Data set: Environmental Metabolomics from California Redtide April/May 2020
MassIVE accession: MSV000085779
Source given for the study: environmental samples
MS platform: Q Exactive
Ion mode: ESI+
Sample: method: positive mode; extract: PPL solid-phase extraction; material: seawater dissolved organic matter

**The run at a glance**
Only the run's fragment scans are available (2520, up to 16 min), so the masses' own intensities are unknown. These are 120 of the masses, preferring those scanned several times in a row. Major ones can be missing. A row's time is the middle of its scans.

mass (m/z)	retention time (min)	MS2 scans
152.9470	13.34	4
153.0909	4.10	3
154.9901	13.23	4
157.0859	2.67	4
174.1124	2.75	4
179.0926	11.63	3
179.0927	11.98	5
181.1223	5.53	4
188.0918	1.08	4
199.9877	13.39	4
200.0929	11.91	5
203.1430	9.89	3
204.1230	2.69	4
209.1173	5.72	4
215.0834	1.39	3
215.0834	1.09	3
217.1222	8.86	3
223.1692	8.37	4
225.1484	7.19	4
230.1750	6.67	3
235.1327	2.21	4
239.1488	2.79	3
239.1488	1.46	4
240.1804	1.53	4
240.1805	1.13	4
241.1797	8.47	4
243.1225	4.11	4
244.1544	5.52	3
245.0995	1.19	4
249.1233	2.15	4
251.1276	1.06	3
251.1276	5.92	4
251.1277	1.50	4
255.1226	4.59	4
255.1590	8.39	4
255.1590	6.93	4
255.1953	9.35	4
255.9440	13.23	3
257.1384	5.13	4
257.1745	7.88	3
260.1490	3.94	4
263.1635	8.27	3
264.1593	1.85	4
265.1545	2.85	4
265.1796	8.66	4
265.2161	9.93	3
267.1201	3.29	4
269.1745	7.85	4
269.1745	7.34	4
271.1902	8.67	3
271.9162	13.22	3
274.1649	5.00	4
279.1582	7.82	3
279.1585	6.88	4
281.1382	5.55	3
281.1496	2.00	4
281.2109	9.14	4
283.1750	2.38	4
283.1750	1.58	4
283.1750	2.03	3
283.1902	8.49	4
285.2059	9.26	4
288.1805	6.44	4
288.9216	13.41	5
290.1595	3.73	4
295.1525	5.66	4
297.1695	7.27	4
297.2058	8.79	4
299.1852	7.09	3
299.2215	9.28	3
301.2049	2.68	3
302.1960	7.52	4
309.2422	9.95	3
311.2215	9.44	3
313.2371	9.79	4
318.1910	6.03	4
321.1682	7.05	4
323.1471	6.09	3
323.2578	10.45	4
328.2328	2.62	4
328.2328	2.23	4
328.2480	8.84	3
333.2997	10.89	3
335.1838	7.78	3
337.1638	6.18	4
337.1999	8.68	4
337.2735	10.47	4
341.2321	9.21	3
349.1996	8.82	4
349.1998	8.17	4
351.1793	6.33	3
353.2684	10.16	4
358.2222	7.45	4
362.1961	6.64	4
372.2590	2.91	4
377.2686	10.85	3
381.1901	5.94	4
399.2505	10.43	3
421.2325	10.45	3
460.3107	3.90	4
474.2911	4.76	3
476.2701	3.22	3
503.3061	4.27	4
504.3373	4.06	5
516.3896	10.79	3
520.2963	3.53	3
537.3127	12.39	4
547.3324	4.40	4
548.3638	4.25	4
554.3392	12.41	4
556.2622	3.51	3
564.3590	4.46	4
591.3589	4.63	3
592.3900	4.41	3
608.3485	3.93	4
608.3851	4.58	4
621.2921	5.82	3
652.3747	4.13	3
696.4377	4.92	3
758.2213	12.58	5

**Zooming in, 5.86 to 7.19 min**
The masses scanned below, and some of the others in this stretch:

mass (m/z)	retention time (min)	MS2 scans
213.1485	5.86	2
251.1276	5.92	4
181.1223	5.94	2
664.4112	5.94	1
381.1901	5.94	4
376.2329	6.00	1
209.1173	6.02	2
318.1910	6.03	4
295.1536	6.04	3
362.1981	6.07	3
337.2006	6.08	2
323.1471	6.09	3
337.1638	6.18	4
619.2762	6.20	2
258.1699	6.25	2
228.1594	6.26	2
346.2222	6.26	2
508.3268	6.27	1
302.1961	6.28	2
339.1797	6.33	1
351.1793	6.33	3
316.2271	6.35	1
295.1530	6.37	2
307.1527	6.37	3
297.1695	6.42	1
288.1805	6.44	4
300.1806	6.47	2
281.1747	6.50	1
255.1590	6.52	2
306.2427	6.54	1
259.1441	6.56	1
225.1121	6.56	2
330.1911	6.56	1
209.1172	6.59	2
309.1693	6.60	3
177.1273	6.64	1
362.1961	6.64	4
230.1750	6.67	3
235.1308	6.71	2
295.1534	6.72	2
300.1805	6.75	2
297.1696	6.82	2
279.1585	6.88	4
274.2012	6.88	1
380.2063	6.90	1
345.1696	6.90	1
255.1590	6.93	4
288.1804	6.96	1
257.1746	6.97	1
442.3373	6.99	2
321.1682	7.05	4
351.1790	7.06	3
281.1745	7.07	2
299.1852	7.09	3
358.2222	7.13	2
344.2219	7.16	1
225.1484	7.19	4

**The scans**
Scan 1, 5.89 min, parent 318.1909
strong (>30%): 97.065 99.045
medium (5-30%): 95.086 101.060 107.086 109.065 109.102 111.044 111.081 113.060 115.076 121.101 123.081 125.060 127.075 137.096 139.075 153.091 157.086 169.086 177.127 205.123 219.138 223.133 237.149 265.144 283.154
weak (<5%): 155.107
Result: Composition C15H28NO6+; not identified further. Confidence 0.98.
Fragment ions:
- 283.154 = C15H23O5+ loss of H2O + NH3
- 265.144 = C15H21O4+ loss of 2 H2O + NH3
- 237.149 = C14H21O3+
- 223.133 = C13H19O3+
- 219.138 = C14H19O2+
- 205.123 = C13H17O2+
- 177.127 = C12H17O+
- 169.086 = C9H13O3+
- 157.086 = C8H13O3+
- 155.107 = C9H15O2+
- 153.091 = C9H13O2+
- 139.075 = C8H11O2+
- 127.075 = C7H11O2+
- 125.060 = C7H9O2+
- 115.076 = C6H11O2+
- 113.060 = C6H9O2+
- 111.081 = C7H11O+
- 111.044 = C6H7O2+
- 109.102 = C8H13+
- 109.065 = C7H9O+
- 107.086 = C8H11+
- 101.060 = C5H9O2+
- 99.045 = C5H7O2+
- 97.065 = C6H9O+
- 95.086 = C7H11+

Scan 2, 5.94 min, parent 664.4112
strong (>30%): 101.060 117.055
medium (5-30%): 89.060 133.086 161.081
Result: C29H62NO15+; most likely C29H58O15 as [M+NH4]+. No structure assigned. Confidence 0.97.
Possible structures for C29H58O15 [M+NH4]+ (probability):
- 43% CCOC(=O)CCOCCOCCOCCOCCOCCOCCOCCOCCOCCOCCOCCOCCO
- 5% OCCOCCOCCOCCOCCOCCOCCOCCOCCOCCOCCOCCOCCOCC1CO1
- 5% CC1(C)OCC(COCOCCOCCOCCOCCOCCOCCOCCOCCOCCOCCOCCO)O1
- 47% not listed
Fragment ions:
- 161.081 = C7H13O4+
- 117.055 = C5H9O3+
- 101.060 = C5H9O2+
- 89.060 = C4H9O2+

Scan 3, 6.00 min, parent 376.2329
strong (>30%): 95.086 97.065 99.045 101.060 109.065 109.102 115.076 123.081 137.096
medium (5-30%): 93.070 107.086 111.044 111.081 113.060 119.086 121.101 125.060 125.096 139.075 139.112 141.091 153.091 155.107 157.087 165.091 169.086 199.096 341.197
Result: C18H34NO7+; most likely C18H30O7 as [M+NH4]+. No structure assigned. Confidence 0.93.
Fragment ions:
- 341.197 = C18H29O6+ loss of H2O + NH3
- 199.096 = C10H15O4+
- 169.086 = C9H13O3+
- 165.091 = C10H13O2+
- 157.087 = C8H13O3+
- 155.107 = C9H15O2+
- 153.091 = C9H13O2+
- 141.091 = C8H13O2+
- 139.112 = C9H15O+
- 139.075 = C8H11O2+
- 125.096 = C8H13O+
- 125.060 = C7H9O2+
- 119.086 = C9H11+
- 115.076 = C6H11O2+
- 113.060 = C6H9O2+
- 111.081 = C7H11O+
- 111.044 = C6H7O2+
- 109.102 = C8H13+
- 109.065 = C7H9O+
- 107.086 = C8H11+
- 101.060 = C5H9O2+
- 99.045 = C5H7O2+
- 97.065 = C6H9O+
- 95.086 = C7H11+
- 93.070 = C7H9+

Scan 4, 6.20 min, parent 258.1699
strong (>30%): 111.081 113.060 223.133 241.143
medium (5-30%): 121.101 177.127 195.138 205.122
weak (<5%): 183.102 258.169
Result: C13H24NO4+; most likely C13H20O4 as [M+NH4]+. No structure assigned. Confidence 0.99. Likely class: Lactones.
Fragment ions:
- 258.169 = C13H24NO4+ (precursor)
- 241.143 = C13H21O4+ loss of NH3
- 223.133 = C13H19O3+ loss of H2O + NH3
- 205.122 = C13H17O2+ loss of 2 H2O + NH3
- 195.138 = C12H19O2+ loss of CH5NO2
- 183.102 = C10H15O3+ loss of C3H9NO
- 177.127 = C12H17O+
- 113.060 = C6H9O2+
- 111.081 = C7H11O+

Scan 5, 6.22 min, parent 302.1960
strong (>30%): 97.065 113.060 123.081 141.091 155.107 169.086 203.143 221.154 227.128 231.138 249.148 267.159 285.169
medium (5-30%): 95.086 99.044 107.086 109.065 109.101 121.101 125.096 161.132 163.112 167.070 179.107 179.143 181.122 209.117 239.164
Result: C15H28NO5+; most likely C15H24O5 as [M+NH4]+. No structure assigned. Confidence 0.99.
Fragment ions:
- 249.148 = C15H21O3+ loss of 2 H2O + NH3
- 239.164 = C14H23O3+ loss of CH5NO2
- 231.138 = C15H19O2+
- 227.128 = C12H19O4+ loss of C3H9NO
- 221.154 = C14H21O2+
- 209.117 = C12H17O3+
- 203.143 = C14H19O+
- 181.122 = C11H17O2+
- 179.143 = C12H19O+
- 169.086 = C9H13O3+
- 163.112 = C11H15O+
- 161.132 = C12H17+
- 155.107 = C9H15O2+
- 141.091 = C8H13O2+
- 125.096 = C8H13O+
- 113.060 = C6H9O2+
- 109.101 = C8H13+
- 109.065 = C7H9O+
- 107.086 = C8H11+
- 99.044 = C5H7O2+
- 97.065 = C6H9O+
- 95.086 = C7H11+

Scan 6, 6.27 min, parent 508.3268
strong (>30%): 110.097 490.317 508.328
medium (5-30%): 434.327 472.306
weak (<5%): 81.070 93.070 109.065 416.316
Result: Composition C28H46NO7+; not identified further. Confidence 1.00.
Fragment ions:
- 508.328 = C28H46NO7+ (precursor)
- 490.317 = C28H44NO6+ loss of H2O
- 434.327 = C26H44NO4+ loss of C2H2O3
- 416.316 = C26H42NO3+ loss of C2H4O4
- 110.097 = C7H12N+
- 109.065 = C7H9O+
- 93.070 = C7H9+
- 81.070 = C6H9+

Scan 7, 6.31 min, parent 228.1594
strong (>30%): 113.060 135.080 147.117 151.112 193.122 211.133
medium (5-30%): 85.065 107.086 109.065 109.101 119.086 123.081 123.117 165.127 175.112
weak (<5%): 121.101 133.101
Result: C12H22NO3+; most likely C12H18O3 as [M+NH4]+. No structure assigned. Confidence 0.96.
Fragment ions:
- 211.133 = C12H19O3+ loss of NH3
- 193.122 = C12H17O2+ loss of H2O + NH3
- 175.112 = C12H15O+ loss of 2 H2O + NH3
- 165.127 = C11H17O+ loss of CH5NO2
- 151.112 = C10H15O+ loss of C2H7NO2
- 147.117 = C11H15+
- 123.117 = C9H15+
- 119.086 = C9H11+
- 113.060 = C6H9O2+
- 109.101 = C8H13+
- 109.065 = C7H9O+
- 107.086 = C8H11+
- 85.065 = C5H9O+

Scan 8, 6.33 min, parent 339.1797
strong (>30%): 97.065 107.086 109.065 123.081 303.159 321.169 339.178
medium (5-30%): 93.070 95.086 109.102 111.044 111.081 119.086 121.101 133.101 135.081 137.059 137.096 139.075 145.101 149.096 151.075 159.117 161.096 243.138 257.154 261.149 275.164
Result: Precursor loses H2O to 321.169, 2 H2O to 303.159, CH2O2 + H2O to 275.164, C6H12O6 to 159.117. Low-mass fragments fit 161.096 C11H13O+, 159.117 C12H15+, 145.101 C11H13+, 119.086 C9H11+, 111.081 C7H11O+, 111.044 C6H7O2+, 109.102 C8H13+, 109.065 C7H9O+, 107.086 C8H11+, 97.065 C6H9O+, 95.086 C7H11+, 93.070 C7H9+.

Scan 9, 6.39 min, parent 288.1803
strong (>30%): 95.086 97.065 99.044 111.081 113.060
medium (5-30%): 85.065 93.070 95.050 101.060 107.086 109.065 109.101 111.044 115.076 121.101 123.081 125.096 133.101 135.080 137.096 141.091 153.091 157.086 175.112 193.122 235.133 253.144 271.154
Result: Composition C14H26NO5+; not identified further. Confidence 0.96.
Fragment ions:
- 271.154 = C14H23O5+ loss of NH3
- 253.144 = C14H21O4+ loss of H2O + NH3
- 235.133 = C14H19O3+ loss of 2 H2O + NH3
- 193.122 = C12H17O2+
- 175.112 = C12H15O+
- 157.086 = C8H13O3+
- 153.091 = C9H13O2+
- 141.091 = C8H13O2+
- 125.096 = C8H13O+
- 115.076 = C6H11O2+
- 113.060 = C6H9O2+
- 111.081 = C7H11O+
- 111.044 = C6H7O2+
- 109.101 = C8H13+
- 109.065 = C7H9O+
- 107.086 = C8H11+
- 101.060 = C5H9O2+
- 99.044 = C5H7O2+
- 97.065 = C6H9O+
- 95.086 = C7H11+
- 95.050 = C6H7O+
- 93.070 = C7H9+
- 85.065 = C5H9O+

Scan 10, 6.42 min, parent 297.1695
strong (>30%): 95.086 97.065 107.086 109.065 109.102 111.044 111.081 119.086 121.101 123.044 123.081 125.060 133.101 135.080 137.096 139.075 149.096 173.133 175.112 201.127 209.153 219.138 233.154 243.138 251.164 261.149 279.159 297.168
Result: Composition C16H25O5+; not identified further. Confidence 1.00.
Fragment ions:
- 297.168 = C16H25O5+ (precursor)
- 279.159 = C16H23O4+ loss of H2O
- 261.149 = C16H21O3+ loss of 2 H2O
- 243.138 = C16H19O2+ loss of 3 H2O
- 233.154 = C15H21O2+ loss of CH2O2 + H2O
- 219.138 = C14H19O2+ loss of C2H6O3
- 209.153 = C13H21O2+ loss of C3H4O3
- 201.127 = C14H17O+
- 175.112 = C12H15O+
- 173.133 = C13H17+
- 139.075 = C8H11O2+
- 125.060 = C7H9O2+
- 123.044 = C7H7O2+
- 119.086 = C9H11+
- 111.081 = C7H11O+
- 111.044 = C6H7O2+
- 109.102 = C8H13+
- 109.065 = C7H9O+
- 107.086 = C8H11+
- 97.065 = C6H9O+
- 95.086 = C7H11+

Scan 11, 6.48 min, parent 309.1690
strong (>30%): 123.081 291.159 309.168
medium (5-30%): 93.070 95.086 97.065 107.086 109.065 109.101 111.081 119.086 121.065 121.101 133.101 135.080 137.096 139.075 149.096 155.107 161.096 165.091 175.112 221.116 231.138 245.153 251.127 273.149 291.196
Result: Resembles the [M+H-H2O]+ spectrum of artemisinin (CC1CCC2C(C)C(=O)OC3OC4(C)CCC1C32OO4, m/z 265.1434); the precursor differs by +C2H4O. (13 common, 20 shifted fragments) Ion formula C17H25O5+. The scaffold is a hypothesis.
Fragment ions:
- 309.168 = C17H25O5+ (precursor)
- 291.159 = C17H23O4+ loss of H2O
- 273.149 = C17H21O3+ loss of 2 H2O
- 245.153 = C16H21O2+ loss of CH2O2 + H2O
- 231.138 = C15H19O2+ loss of C2H6O3
- 175.112 = C12H15O+
- 165.091 = C10H13O2+
- 161.096 = C11H13O+
- 139.075 = C8H11O2+
- 121.065 = C8H9O+
- 119.086 = C9H11+
- 111.081 = C7H11O+
- 109.065 = C7H9O+
- 107.086 = C8H11+
- 97.065 = C6H9O+
- 95.086 = C7H11+
- 93.070 = C7H9+

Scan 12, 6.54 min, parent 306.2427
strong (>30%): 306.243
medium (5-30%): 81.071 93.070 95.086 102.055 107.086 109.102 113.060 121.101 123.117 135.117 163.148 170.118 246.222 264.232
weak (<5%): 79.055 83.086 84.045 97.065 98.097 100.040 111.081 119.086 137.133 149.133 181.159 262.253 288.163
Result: Composition C19H32NO2+; not identified further. Confidence 0.99.
Fragment ions:
- 306.243 = C19H32NO2+ (precursor)
- 264.232 = C17H30NO+ loss of C2H2O
- 262.253 = C18H32N+ loss of CO2
- 246.222 = C17H28N+ loss of C2H4O2
- 181.159 = C12H21O+
- 170.118 = C9H16NO2+
- 163.148 = C12H19+
- 149.133 = C11H17+
- 137.133 = C10H17+
- 135.117 = C10H15+
- 123.117 = C9H15+
- 119.086 = C9H11+
- 113.060 = C6H9O2+
- 111.081 = C7H11O+
- 109.102 = C8H13+
- 107.086 = C8H11+
- 102.055 = C4H8NO2+
- 100.040 = C4H6NO2+
- 98.097 = C6H12N+
- 97.065 = C6H9O+
- 95.086 = C7H11+
- 93.070 = C7H9+
- 84.045 = C4H6NO+
- 83.086 = C6H11+
- 81.071 = C6H9+
- 79.055 = C6H7+

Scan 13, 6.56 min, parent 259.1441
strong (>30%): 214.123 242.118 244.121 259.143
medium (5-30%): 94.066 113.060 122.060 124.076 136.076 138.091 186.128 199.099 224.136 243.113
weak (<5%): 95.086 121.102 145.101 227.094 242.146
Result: C15H19N2O2+; most likely C15H18N2O2 as [M+H]+. No structure assigned. Confidence 0.90.
Fragment ions:
- 259.143 = C15H19N2O2+ (precursor)
- 244.121 = C14H16N2O2+•
- 243.113 = C14H15N2O2+ loss of CH4
- 242.118 = C15H16NO2+ loss of NH3
- 214.123 = C14H16NO+ loss of CH3NO
- 186.128 = C13H16N+ loss of C2H3NO2
- 145.101 = C11H13+
- 138.091 = C8H12NO+
- 136.076 = C8H10NO+
- 124.076 = C7H10NO+
- 122.060 = C7H8NO+
- 113.060 = C6H9O2+
- 95.086 = C7H11+
- 94.066 = C6H8N+

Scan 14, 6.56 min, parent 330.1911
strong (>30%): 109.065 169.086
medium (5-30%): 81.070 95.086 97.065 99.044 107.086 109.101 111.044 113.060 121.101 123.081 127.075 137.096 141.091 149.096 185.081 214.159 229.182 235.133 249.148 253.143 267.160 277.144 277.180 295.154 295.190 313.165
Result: C16H28NO6+; most likely C16H24O6 as [M+NH4]+. No structure assigned. Confidence 0.96.
Fragment ions:
- 313.165 = C16H25O6+ loss of NH3
- 277.144 = C16H21O4+ loss of 2 H2O + NH3
- 267.160 = C15H23O4+ loss of CH5NO2
- 253.143 = C14H21O4+ loss of C2H7NO2
- 249.148 = C15H21O3+
- 235.133 = C14H19O3+
- 214.159 = C15H20N+
- 185.081 = C9H13O4+
- 169.086 = C9H13O3+
- 141.091 = C8H13O2+
- 127.075 = C7H11O2+
- 113.060 = C6H9O2+
- 111.044 = C6H7O2+
- 109.101 = C8H13+
- 109.065 = C7H9O+
- 107.086 = C8H11+
- 99.044 = C5H7O2+
- 97.065 = C6H9O+
- 95.086 = C7H11+
- 81.070 = C6H9+

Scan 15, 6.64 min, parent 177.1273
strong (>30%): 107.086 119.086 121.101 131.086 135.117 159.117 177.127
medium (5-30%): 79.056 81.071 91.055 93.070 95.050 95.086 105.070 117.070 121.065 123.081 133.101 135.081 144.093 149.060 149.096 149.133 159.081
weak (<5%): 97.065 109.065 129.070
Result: Composition C12H17O+; not identified further. Confidence 1.00.
Fragment ions:
- 177.127 = C12H17O+ (precursor)
- 159.117 = C12H15+ loss of H2O
- 149.133 = C11H17+ loss of CO
- 144.093 = C11H12+•
- 135.117 = C10H15+ loss of C2H2O
- 131.086 = C10H11+ loss of C2H6O
- 129.070 = C10H9+
- 121.065 = C8H9O+ loss of C4H8
- 119.086 = C9H11+ loss of C3H6O
- 117.070 = C9H9+ loss of C3H8O
- 109.065 = C7H9O+ loss of C5H8
- 107.086 = C8H11+ loss of C4H6O
- 105.070 = C8H9+ loss of C4H8O
- 97.065 = C6H9O+ loss of C6H8
- 95.086 = C7H11+ loss of C5H6O
- 95.050 = C6H7O+ loss of C6H10
- 93.070 = C7H9+ loss of C5H8O
- 91.055 = C7H7+ loss of C5H10O

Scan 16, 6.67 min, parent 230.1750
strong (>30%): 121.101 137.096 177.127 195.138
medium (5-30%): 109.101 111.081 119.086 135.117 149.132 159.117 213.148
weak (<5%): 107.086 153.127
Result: C12H24NO3+; most likely C12H20O3 as [M+NH4]+. No structure assigned. Confidence 0.97. Likely class: Lactones.
Fragment ions:
- 213.148 = C12H21O3+ loss of NH3
- 195.138 = C12H19O2+ loss of H2O + NH3
- 177.127 = C12H17O+ loss of 2 H2O + NH3
- 159.117 = C12H15+
- 153.127 = C10H17O+ loss of C2H7NO2
- 149.132 = C11H17+
- 135.117 = C10H15+
- 119.086 = C9H11+
- 111.081 = C7H11O+
- 109.101 = C8H13+
- 107.086 = C8H11+

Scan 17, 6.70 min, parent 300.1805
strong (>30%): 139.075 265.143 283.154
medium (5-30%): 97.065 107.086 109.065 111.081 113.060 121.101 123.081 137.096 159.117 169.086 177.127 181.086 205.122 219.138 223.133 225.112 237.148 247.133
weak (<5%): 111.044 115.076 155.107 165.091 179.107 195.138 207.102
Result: C15H26NO5+; most likely C15H22O5 as [M+NH4]+. No structure assigned. Confidence 0.99.
Fragment ions:
- 265.143 = C15H21O4+ loss of H2O + NH3
- 247.133 = C15H19O3+ loss of 2 H2O + NH3
- 237.148 = C14H21O3+ loss of CH5NO2
- 225.112 = C12H17O4+ loss of C3H9NO
- 223.133 = C13H19O3+ loss of C2H7NO2
- 219.138 = C14H19O2+
- 207.102 = C12H15O3+
- 205.122 = C13H17O2+
- 195.138 = C12H19O2+
- 181.086 = C10H13O3+
- 179.107 = C11H15O2+
- 177.127 = C12H17O+
- 169.086 = C9H13O3+
- 165.091 = C10H13O2+
- 159.117 = C12H15+
- 155.107 = C9H15O2+
- 139.075 = C8H11O2+
- 115.076 = C6H11O2+
- 113.060 = C6H9O2+
- 111.081 = C7H11O+
- 111.044 = C6H7O2+
- 109.065 = C7H9O+
- 107.086 = C8H11+
- 97.065 = C6H9O+

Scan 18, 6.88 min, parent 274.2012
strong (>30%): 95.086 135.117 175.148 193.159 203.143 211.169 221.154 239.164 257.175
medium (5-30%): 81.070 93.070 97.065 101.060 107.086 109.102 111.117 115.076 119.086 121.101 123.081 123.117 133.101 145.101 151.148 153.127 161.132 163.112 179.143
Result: C14H28NO4+; most likely C14H24O4 as [M+NH4]+. No structure assigned. Confidence 0.99.
Fragment ions:
- 257.175 = C14H25O4+ loss of NH3
- 239.164 = C14H23O3+ loss of H2O + NH3
- 221.154 = C14H21O2+ loss of 2 H2O + NH3
- 211.169 = C13H23O2+ loss of CH5NO2
- 203.143 = C14H19O+
- 193.159 = C13H21O+
- 179.143 = C12H19O+
- 175.148 = C13H19+
- 163.112 = C11H15O+
- 161.132 = C12H17+
- 153.127 = C10H17O+
- 151.148 = C11H19+
- 145.101 = C11H13+
- 135.117 = C10H15+
- 123.117 = C9H15+
- 119.086 = C9H11+
- 115.076 = C6H11O2+
- 111.117 = C8H15+
- 109.102 = C8H13+
- 107.086 = C8H11+
- 101.060 = C5H9O2+
- 97.065 = C6H9O+
- 95.086 = C7H11+
- 93.070 = C7H9+
- 81.070 = C6H9+

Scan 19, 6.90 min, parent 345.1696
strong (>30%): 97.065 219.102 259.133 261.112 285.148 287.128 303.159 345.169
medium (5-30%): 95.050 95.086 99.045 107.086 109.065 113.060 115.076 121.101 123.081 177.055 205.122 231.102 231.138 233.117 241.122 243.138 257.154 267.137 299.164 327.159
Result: Composition C20H25O5+; not identified further. Confidence 1.00.
Fragment ions:
- 345.169 = C20H25O5+ (precursor)
- 327.159 = C20H23O4+ loss of H2O
- 303.159 = C18H23O4+ loss of C2H2O
- 299.164 = C19H23O3+ loss of CH2O2
- 287.128 = C17H19O4+ loss of C3H6O
- 261.112 = C15H17O4+ loss of C5H8O
- 259.133 = C16H19O3+ loss of C4H6O2
- 257.154 = C17H21O2+ loss of C3H4O3
- 233.117 = C14H17O3+
- 231.102 = C14H15O3+
- 219.102 = C13H15O3+
- 205.122 = C13H17O2+
- 177.055 = C10H9O3+
- 115.076 = C6H11O2+
- 113.060 = C6H9O2+
- 109.065 = C7H9O+
- 107.086 = C8H11+
- 99.045 = C5H7O2+
- 97.065 = C6H9O+
- 95.086 = C7H11+
- 95.050 = C6H7O+

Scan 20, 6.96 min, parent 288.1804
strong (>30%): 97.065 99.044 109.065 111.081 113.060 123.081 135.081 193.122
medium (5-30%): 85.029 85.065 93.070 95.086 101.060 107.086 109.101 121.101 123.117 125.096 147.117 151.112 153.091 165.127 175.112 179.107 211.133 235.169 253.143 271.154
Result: C14H26NO5+; most likely C14H22O5 as [M+NH4]+. No structure assigned. Confidence 0.76.
Fragment ions:
- 271.154 = C14H23O5+ loss of NH3
- 211.133 = C12H19O3+ loss of C2H7NO2
- 193.122 = C12H17O2+
- 179.107 = C11H15O2+
- 175.112 = C12H15O+
- 165.127 = C11H17O+
- 153.091 = C9H13O2+
- 151.112 = C10H15O+
- 147.117 = C11H15+
- 125.096 = C8H13O+
- 123.117 = C9H15+
- 113.060 = C6H9O2+
- 111.081 = C7H11O+
- 109.101 = C8H13+
- 109.065 = C7H9O+
- 107.086 = C8H11+
- 101.060 = C5H9O2+
- 99.044 = C5H7O2+
- 97.065 = C6H9O+
- 95.086 = C7H11+
- 93.070 = C7H9+
- 85.065 = C5H9O+
- 85.029 = C4H5O2+

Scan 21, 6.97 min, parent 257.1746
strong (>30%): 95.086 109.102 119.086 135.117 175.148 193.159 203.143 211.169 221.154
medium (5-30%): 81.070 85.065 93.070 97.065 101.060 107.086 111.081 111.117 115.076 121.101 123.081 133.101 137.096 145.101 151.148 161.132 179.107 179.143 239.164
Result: C14H25O4+; most likely C14H24O4 as [M+H]+. No structure assigned. Confidence 0.95.
Fragment ions:
- 221.154 = C14H21O2+ loss of 2 H2O
- 211.169 = C13H23O2+ loss of CH2O2
- 203.143 = C14H19O+ loss of 3 H2O
- 193.159 = C13H21O+ loss of CH2O2 + H2O
- 179.143 = C12H19O+ loss of C2H6O3
- 179.107 = C11H15O2+
- 175.148 = C13H19+
- 161.132 = C12H17+
- 151.148 = C11H19+
- 145.101 = C11H13+
- 135.117 = C10H15+
- 119.086 = C9H11+
- 115.076 = C6H11O2+
- 111.117 = C8H15+
- 111.081 = C7H11O+
- 109.102 = C8H13+
- 107.086 = C8H11+
- 101.060 = C5H9O2+
- 97.065 = C6H9O+
- 95.086 = C7H11+
- 93.070 = C7H9+
- 85.065 = C5H9O+
- 81.070 = C6H9+

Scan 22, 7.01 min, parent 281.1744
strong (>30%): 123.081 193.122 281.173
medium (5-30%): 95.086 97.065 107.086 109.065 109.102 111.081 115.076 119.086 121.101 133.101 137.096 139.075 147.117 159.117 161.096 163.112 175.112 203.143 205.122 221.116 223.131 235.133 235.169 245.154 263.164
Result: Precursor loses H2O to 263.164, 2 H2O to 245.154, C2H6O to 235.133. Low-mass fragments fit 163.112 C11H15O+, 159.117 C12H15+, 119.086 C9H11+, 115.076 C6H11O2+, 111.081 C7H11O+, 109.102 C8H13+, 109.065 C7H9O+, 107.086 C8H11+, 97.065 C6H9O+, 95.086 C7H11+.

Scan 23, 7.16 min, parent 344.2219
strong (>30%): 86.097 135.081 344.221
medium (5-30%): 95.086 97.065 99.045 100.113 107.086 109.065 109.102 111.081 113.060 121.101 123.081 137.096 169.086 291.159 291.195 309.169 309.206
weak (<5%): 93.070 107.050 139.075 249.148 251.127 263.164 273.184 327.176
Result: C21H30NO3+; most likely C21H29NO3 as [M+H]+. No structure assigned. Confidence 0.85.
Fragment ions:
- 344.221 = C21H30NO3+ (precursor)
- 249.148 = C15H21O3+ loss of C6H9N
- 169.086 = C9H13O3+
- 139.075 = C8H11O2+
- 113.060 = C6H9O2+
- 111.081 = C7H11O+
- 109.102 = C8H13+
- 109.065 = C7H9O+
- 107.086 = C8H11+
- 107.050 = C7H7O+
- 100.113 = C6H14N+
- 99.045 = C5H7O2+
- 97.065 = C6H9O+
- 95.086 = C7H11+
- 93.070 = C7H9+
- 86.097 = C5H12N+

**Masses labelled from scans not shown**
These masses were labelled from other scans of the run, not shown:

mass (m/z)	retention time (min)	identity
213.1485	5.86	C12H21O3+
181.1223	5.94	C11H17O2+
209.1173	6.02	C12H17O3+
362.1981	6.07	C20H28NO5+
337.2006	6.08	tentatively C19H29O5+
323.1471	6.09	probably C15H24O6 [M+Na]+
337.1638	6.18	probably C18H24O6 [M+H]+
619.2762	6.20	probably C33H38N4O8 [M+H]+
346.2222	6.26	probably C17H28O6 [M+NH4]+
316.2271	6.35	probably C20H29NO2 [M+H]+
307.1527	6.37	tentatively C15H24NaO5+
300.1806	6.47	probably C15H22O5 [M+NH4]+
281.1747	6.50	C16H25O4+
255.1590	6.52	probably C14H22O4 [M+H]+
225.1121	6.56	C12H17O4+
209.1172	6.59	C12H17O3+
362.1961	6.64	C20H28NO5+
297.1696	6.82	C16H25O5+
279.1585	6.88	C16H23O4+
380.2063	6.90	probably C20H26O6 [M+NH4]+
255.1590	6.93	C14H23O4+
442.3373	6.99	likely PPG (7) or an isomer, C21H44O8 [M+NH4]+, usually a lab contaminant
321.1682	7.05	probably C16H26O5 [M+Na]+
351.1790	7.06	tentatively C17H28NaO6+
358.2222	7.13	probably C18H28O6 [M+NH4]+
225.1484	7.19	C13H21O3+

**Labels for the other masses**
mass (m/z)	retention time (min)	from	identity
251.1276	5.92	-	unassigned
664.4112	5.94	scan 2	probably C29H58O15 [M+NH4]+, in a PEG-type series, so probably a contaminant
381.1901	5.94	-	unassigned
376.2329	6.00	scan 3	probably C18H30O7 [M+NH4]+
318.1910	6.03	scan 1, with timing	probably [M+NH4]+ of the molecule that gives 323.1471 (C15H24O6)
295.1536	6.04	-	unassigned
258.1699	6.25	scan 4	probably C13H20O4 [M+NH4]+
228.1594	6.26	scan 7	probably C12H18O3 [M+NH4]+
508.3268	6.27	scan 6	C28H46NO7+
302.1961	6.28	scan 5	probably C15H24O5 [M+NH4]+
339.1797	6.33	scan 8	unassigned
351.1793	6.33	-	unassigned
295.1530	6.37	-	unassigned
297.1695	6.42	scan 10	C16H25O5+
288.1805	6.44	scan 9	C14H26NO5+
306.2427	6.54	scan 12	C19H32NO2+
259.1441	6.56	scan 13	probably C15H18N2O2 [M+H]+
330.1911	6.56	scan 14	probably C16H24O6 [M+NH4]+
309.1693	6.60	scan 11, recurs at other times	C17H25O5+ (perhaps background, or a peak's tail)
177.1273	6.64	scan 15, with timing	probably [M+H-2H2O]+ of the molecule that gives 230.1750 (C12H20O3)
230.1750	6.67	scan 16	probably C12H20O3 [M+NH4]+
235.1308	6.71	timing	probably [M+Na]+ of the molecule that gives 230.1750 (C12H20O3)
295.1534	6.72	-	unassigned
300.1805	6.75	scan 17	probably C15H22O5 [M+NH4]+
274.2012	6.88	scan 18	probably C14H24O4 [M+NH4]+
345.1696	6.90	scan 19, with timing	probably [M+H-H2O]+ of the molecule that gives 380.2063 (C20H26O6)
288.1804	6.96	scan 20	probably C14H22O5 [M+NH4]+
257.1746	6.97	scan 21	probably C14H24O4 [M+H]+
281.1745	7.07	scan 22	unassigned
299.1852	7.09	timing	probably [M+H]+ of the molecule that gives 321.1682 (C16H26O5)
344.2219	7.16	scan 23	probably C21H29NO3 [M+H]+

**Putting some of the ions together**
- At 6.09 min, 2 masses probably come from one molecule, C15H24O6: 323.1471 [M+Na]+ and 318.1910 [M+NH4]+.
- At 6.67 min, 3 masses probably come from one molecule, C12H20O3: 230.1750 [M+NH4]+, 235.1308 [M+Na]+ and 177.1273 [M+H-2H2O]+.
- At 6.90 min, 2 masses probably come from one molecule, C20H26O6: 380.2063 [M+NH4]+ and 345.1696 [M+H-H2O]+.
- At 7.05 min, 2 masses probably come from one molecule, C16H26O5: 321.1682 [M+Na]+ and 299.1852 [M+H]+.